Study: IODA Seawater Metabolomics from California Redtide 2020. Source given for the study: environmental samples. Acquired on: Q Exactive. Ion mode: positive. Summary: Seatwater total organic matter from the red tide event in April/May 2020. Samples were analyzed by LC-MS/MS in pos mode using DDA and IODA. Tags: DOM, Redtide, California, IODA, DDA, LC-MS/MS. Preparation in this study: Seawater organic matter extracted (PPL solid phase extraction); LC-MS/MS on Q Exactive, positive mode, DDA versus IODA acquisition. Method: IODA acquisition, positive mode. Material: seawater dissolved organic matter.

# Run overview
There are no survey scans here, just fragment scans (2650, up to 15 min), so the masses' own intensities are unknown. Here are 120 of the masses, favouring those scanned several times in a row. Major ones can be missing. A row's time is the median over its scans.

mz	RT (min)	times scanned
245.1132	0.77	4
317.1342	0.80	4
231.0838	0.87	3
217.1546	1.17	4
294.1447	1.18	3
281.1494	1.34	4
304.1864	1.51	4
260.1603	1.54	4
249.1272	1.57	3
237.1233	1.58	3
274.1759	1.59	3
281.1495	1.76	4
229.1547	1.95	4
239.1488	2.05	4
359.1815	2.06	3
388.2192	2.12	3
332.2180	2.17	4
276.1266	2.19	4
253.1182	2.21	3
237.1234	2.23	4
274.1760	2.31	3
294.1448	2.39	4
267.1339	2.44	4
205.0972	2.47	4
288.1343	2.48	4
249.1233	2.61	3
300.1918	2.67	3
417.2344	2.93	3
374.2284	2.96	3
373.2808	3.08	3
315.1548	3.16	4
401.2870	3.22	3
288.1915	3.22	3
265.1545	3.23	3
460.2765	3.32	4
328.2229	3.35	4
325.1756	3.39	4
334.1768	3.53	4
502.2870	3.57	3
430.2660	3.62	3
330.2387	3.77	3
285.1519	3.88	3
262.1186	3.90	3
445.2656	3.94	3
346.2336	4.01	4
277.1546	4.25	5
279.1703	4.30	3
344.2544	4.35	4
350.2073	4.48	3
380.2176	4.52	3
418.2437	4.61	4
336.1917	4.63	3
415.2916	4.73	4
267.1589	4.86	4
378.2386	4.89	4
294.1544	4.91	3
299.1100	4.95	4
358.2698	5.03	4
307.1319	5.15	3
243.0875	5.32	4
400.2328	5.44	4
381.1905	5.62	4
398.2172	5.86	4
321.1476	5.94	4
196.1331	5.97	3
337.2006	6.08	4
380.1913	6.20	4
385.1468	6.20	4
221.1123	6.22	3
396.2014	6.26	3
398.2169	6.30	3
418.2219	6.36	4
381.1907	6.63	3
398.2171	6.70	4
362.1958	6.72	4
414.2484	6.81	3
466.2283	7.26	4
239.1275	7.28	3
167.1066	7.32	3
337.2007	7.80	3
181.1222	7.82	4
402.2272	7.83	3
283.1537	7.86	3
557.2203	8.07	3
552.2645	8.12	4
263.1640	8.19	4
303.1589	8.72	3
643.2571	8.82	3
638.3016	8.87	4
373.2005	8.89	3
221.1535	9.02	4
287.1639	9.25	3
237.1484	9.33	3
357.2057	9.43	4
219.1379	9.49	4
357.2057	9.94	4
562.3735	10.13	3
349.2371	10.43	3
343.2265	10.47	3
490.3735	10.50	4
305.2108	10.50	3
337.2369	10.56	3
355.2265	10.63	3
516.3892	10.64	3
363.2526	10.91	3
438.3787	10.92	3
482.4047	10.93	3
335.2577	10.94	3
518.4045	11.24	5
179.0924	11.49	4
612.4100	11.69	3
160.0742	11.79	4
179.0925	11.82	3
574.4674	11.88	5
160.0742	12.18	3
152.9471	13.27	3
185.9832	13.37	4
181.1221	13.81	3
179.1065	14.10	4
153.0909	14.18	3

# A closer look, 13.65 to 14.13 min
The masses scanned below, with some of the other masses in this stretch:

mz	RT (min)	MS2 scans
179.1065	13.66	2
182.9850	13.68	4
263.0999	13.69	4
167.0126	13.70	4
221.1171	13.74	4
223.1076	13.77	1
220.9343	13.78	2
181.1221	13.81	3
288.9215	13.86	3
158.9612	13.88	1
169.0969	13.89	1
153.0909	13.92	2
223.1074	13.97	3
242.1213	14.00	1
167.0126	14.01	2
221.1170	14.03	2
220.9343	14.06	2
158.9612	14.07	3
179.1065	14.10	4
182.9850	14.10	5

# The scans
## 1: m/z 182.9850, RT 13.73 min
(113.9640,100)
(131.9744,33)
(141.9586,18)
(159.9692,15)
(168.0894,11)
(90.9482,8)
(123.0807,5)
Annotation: Probably not a sample metabolite as such: iron adduct ion, FeC5H7N2O2+. This scan alone may not settle the call. Estimated probability 0.92.

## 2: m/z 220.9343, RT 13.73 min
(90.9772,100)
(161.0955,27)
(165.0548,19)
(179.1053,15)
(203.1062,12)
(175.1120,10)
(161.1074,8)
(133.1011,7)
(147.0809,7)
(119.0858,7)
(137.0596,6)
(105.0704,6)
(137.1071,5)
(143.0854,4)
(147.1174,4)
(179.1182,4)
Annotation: No confident formula. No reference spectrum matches.

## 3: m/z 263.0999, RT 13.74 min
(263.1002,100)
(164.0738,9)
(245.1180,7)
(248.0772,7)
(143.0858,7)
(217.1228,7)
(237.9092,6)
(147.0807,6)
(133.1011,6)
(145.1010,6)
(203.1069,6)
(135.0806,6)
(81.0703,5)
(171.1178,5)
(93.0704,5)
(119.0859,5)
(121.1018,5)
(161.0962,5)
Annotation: Composition C11H16N2NaO4+; not identified further. Another ion of the same compound would help confirm this.

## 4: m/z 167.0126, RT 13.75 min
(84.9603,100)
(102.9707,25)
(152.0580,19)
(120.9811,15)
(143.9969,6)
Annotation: Reads as inorganic or metal-containing ion. Estimated probability 0.80.

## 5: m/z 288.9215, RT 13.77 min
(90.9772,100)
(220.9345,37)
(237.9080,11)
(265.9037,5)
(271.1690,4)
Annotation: Reads as inorganic or metal-containing ion. Estimated probability 0.80.

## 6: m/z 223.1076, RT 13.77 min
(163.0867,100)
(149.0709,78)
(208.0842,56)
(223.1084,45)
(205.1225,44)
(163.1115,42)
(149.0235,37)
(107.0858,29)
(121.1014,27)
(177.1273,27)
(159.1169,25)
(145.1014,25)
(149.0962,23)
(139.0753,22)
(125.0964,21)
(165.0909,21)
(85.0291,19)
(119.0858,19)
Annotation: Likely formula C11H14N2O3 ([M+H]+, ion C11H15N2O3+). Estimated probability 0.80.
Annotated peaks: 223.1084 = precursor | 208.0842 = C10H12N2O3+• | 163.0867 = C9H11N2O+ (loss of C2H4O2) | 149.0962 = C10H13O+ (loss of CH2N2O2) | 149.0709 = C8H9N2O+ (loss of C3H6O2) | 149.0235 = C8H5O3+ (loss of C3H10N2) | 139.0753 = C8H11O2+ (loss of C3H4N2O) | 125.0964 = C8H13O+ (loss of C3H2N2O2) | 119.0858 = C9H11+ | 107.0858 = C8H11+ | 85.0291 = C4H5O2+

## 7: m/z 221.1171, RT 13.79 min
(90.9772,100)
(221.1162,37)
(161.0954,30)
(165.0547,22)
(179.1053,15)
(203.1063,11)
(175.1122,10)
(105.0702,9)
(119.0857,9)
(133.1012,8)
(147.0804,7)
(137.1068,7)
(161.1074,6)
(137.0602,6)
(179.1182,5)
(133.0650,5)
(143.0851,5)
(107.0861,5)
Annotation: Composition C13H17O3+; not identified further.

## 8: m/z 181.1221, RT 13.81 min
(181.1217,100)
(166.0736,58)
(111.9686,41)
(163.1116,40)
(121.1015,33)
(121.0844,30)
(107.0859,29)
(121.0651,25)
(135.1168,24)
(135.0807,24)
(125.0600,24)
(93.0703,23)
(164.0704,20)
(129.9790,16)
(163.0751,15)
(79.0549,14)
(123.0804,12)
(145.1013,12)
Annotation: Precursor loses H2O to 163.1116, CH2O2 to 135.1168, C4H8 to 125.0600. By mass alone: 163.1116 C11H15O+, 135.1168 C10H15+, 125.0600 C7H9O2+, 121.0651 C8H9O+, 107.0859 C8H11+, 93.0703 C7H9+. No confident formula. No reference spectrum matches.

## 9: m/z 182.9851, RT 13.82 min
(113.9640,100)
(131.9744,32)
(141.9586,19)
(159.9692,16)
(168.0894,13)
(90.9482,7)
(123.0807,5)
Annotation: Probably not a sample metabolite as such: iron adduct ion, FeC5H7N2O2+. This scan alone may not settle the call. Estimated probability 0.92.

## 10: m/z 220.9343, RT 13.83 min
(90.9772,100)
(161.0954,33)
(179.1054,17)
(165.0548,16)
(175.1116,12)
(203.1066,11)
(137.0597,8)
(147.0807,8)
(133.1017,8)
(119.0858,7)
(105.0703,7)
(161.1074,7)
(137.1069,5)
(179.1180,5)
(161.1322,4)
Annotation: No confident formula. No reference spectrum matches.

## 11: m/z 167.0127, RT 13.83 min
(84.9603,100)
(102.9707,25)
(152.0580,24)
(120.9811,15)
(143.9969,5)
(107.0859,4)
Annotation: Reads as inorganic or metal-containing ion. Estimated probability 0.80.

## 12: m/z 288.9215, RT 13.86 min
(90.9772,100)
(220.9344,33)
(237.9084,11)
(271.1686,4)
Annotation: Reads as inorganic or metal-containing ion. This scan alone may not settle the call. Estimated probability 0.78.

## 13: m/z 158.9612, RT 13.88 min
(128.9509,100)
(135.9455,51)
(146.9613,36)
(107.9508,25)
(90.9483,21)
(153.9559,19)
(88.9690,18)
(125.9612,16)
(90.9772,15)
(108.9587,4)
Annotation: Reads as inorganic or metal-containing ion. Estimated probability 0.80.

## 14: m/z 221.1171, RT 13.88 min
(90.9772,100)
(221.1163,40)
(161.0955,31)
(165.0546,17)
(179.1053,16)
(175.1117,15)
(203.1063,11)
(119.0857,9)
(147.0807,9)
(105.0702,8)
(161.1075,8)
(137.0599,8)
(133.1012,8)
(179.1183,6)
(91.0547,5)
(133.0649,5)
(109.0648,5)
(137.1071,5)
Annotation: Composition C13H17O3+; not identified further.

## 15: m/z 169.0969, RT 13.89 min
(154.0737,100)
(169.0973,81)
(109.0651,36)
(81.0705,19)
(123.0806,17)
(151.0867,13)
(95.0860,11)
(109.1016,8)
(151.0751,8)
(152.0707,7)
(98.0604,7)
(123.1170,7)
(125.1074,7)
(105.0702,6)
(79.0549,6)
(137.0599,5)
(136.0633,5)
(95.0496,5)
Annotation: Likely formula C8H12N2O2 ([M+H]+, ion C8H13N2O2+). Estimated probability 0.92.
Annotated peaks: 169.0973 = precursor | 154.0737 = C7H10N2O2+• | 152.0707 = C8H10NO2+ (loss of NH3) | 151.0867 = C8H11N2O+ (loss of H2O) | 125.1074 = C7H13N2+ (loss of CO2) | 109.0651 = C7H9O+ (loss of CH4N2O) | 98.0604 = C5H8NO+ (loss of C3H5NO) | 95.0860 = C7H11+ (loss of CH2N2O2) | 95.0496 = C6H7O+ (loss of C2H6N2O) | 81.0705 = C6H9+ (loss of C2H4N2O2) | 79.0549 = C6H7+ (loss of C2H6N2O2)

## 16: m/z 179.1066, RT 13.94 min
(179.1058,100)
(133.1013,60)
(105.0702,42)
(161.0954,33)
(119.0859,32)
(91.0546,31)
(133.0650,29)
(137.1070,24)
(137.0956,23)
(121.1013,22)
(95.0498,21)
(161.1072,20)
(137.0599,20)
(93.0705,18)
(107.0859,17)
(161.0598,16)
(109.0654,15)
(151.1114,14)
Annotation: Likely formula C11H14O2 ([M+H]+, ion C11H15O2+). Estimated probability 0.75.
Annotated peaks: 179.1058 = precursor | 161.0954 = C11H13O+ (loss of H2O) | 151.1114 = C10H15O+ (loss of CO) | 137.0956 = C9H13O+ (loss of C2H2O) | 137.0599 = C8H9O2+ (loss of C3H6) | 133.0650 = C9H9O+ (loss of C2H6O) | 119.0859 = C9H11+ (loss of C2H4O2) | 109.0654 = C7H9O+ (loss of C4H6O) | 107.0859 = C8H11+ (loss of C3H4O2) | 105.0702 = C8H9+ (loss of C3H6O2) | 95.0498 = C6H7O+ (loss of C5H8O) | 93.0705 = C7H9+ (loss of C4H6O2) | 91.0546 = C7H7+ (loss of C4H8O2)
Chance of each structure: Loliolide, CC1(C)CC(O)CC2(C)OC(=O)C=C12 as [M+H-H2O]+, p=19% | 4a,7-dimethyl-6,8a-dihydro-5H-chromen-2-one, CC1=CC2OC(=O)C=CC2(C)CC1 as [M+H]+, p=4% | none of these, p=77%

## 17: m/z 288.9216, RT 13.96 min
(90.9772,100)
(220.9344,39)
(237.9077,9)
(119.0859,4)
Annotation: Reads as inorganic or metal-containing ion. Estimated probability 0.80.

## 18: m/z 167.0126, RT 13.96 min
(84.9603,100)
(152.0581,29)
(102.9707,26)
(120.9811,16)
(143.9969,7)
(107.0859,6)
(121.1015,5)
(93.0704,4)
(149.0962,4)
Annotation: Reads as inorganic or metal-containing ion. Estimated probability 0.80.

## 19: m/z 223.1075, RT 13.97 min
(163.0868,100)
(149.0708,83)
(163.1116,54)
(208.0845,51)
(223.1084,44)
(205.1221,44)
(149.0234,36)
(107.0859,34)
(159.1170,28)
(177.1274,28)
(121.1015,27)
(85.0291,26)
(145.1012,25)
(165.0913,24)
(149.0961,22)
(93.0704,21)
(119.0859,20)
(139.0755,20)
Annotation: Likely formula C11H14N2O3 ([M+H]+, ion C11H15N2O3+). Estimated probability 0.80.
Annotated peaks: 223.1084 = precursor | 208.0845 = C10H12N2O3+• | 163.0868 = C9H11N2O+ (loss of C2H4O2) | 149.0961 = C10H13O+ (loss of CH2N2O2) | 149.0708 = C8H9N2O+ (loss of C3H6O2) | 149.0234 = C8H5O3+ (loss of C3H10N2) | 139.0755 = C8H11O2+ (loss of C3H4N2O) | 119.0859 = C9H11+ | 107.0859 = C8H11+ | 93.0704 = C7H9+ | 85.0291 = C4H5O2+

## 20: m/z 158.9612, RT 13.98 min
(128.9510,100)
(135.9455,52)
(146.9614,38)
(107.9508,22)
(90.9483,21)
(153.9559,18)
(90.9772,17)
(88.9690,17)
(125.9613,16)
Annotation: Reads as inorganic or metal-containing ion. Estimated probability 0.80.

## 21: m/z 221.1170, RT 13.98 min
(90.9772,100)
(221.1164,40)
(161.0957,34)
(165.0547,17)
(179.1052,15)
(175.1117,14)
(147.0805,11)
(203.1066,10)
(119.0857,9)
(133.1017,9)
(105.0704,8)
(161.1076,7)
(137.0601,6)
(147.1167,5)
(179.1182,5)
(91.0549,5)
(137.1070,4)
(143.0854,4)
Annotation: Composition C13H17O3+; not identified further.

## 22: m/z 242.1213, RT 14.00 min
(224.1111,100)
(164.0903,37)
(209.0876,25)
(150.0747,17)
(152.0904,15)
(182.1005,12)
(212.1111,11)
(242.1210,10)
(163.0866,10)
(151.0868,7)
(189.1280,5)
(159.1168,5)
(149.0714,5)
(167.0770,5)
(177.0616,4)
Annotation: Tentative composition C11H17N2O4+. What was isolated is the M+1 isotope of that ion.

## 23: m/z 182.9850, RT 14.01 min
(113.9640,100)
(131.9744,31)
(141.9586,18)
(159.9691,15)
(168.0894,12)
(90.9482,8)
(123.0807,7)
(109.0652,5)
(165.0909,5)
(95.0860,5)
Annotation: Reads as inorganic or metal-containing ion. This scan alone may not settle the call. Estimated probability 0.78.

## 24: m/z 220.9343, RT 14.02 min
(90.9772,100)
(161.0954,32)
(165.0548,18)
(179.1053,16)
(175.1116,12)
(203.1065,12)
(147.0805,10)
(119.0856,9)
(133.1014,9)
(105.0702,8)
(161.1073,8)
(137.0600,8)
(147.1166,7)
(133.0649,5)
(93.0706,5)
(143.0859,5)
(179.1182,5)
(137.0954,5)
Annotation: No confident formula. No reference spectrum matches.

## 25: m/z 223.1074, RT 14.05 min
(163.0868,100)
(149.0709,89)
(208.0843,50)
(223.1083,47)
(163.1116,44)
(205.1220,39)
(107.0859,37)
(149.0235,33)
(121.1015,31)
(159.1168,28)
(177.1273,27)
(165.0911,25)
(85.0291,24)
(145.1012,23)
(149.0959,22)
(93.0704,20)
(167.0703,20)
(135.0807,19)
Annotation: Likely formula C11H14N2O3 ([M+H]+, ion C11H15N2O3+). Estimated probability 0.80.
Annotated peaks: 223.1083 = precursor | 208.0843 = C10H12N2O3+• | 167.0703 = C9H11O3+ (loss of C2H4N2) | 163.0868 = C9H11N2O+ (loss of C2H4O2) | 149.0959 = C10H13O+ (loss of CH2N2O2) | 149.0709 = C8H9N2O+ (loss of C3H6O2) | 149.0235 = C8H5O3+ (loss of C3H10N2) | 107.0859 = C8H11+ | 93.0704 = C7H9+ | 85.0291 = C4H5O2+

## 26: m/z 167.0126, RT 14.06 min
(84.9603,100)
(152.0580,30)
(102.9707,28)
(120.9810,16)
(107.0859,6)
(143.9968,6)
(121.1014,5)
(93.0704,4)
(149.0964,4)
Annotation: Reads as inorganic or metal-containing ion. Estimated probability 0.80.

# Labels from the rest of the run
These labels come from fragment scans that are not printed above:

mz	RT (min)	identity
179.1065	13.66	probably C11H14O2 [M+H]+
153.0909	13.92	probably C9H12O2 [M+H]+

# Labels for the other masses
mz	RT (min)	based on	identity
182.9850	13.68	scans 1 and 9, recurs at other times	probably an iron adduct ion (perhaps background, or a peak's tail)
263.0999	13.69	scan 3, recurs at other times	probably C11H16N2NaO4+ (perhaps background, or a peak's tail)
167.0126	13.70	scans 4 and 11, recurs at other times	probably an inorganic or metal-containing ion (perhaps background, or a peak's tail)
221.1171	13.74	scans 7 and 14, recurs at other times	probably C13H17O3+ (perhaps background, or a peak's tail)
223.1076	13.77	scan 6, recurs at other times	probably C11H14N2O3 [M+H]+ (perhaps background, or a peak's tail)
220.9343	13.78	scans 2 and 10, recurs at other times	no label (perhaps background, or a peak's tail)
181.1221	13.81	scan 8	no label
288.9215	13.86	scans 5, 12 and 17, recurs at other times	probably an inorganic or metal-containing ion (perhaps background, or a peak's tail)
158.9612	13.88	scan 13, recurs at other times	probably an inorganic or metal-containing ion (perhaps background, or a peak's tail)
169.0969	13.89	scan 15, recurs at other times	probably C8H12N2O2 [M+H]+ (perhaps background, or a peak's tail)
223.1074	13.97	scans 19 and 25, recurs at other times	probably C11H14N2O3 [M+H]+ (perhaps background, or a peak's tail)
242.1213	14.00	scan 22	perhaps an isotope peak of C11H17N2O4+
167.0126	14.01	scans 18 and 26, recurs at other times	probably an inorganic or metal-containing ion (perhaps background, or a peak's tail)
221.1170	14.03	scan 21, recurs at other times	probably C13H17O3+ (perhaps background, or a peak's tail)
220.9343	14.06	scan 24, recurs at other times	no label (perhaps background, or a peak's tail)
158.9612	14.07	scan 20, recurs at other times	probably an inorganic or metal-containing ion (perhaps background, or a peak's tail)
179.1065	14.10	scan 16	probably C11H14O2 [M+H]+
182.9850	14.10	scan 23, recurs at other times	probably an inorganic or metal-containing ion (perhaps background, or a peak's tail)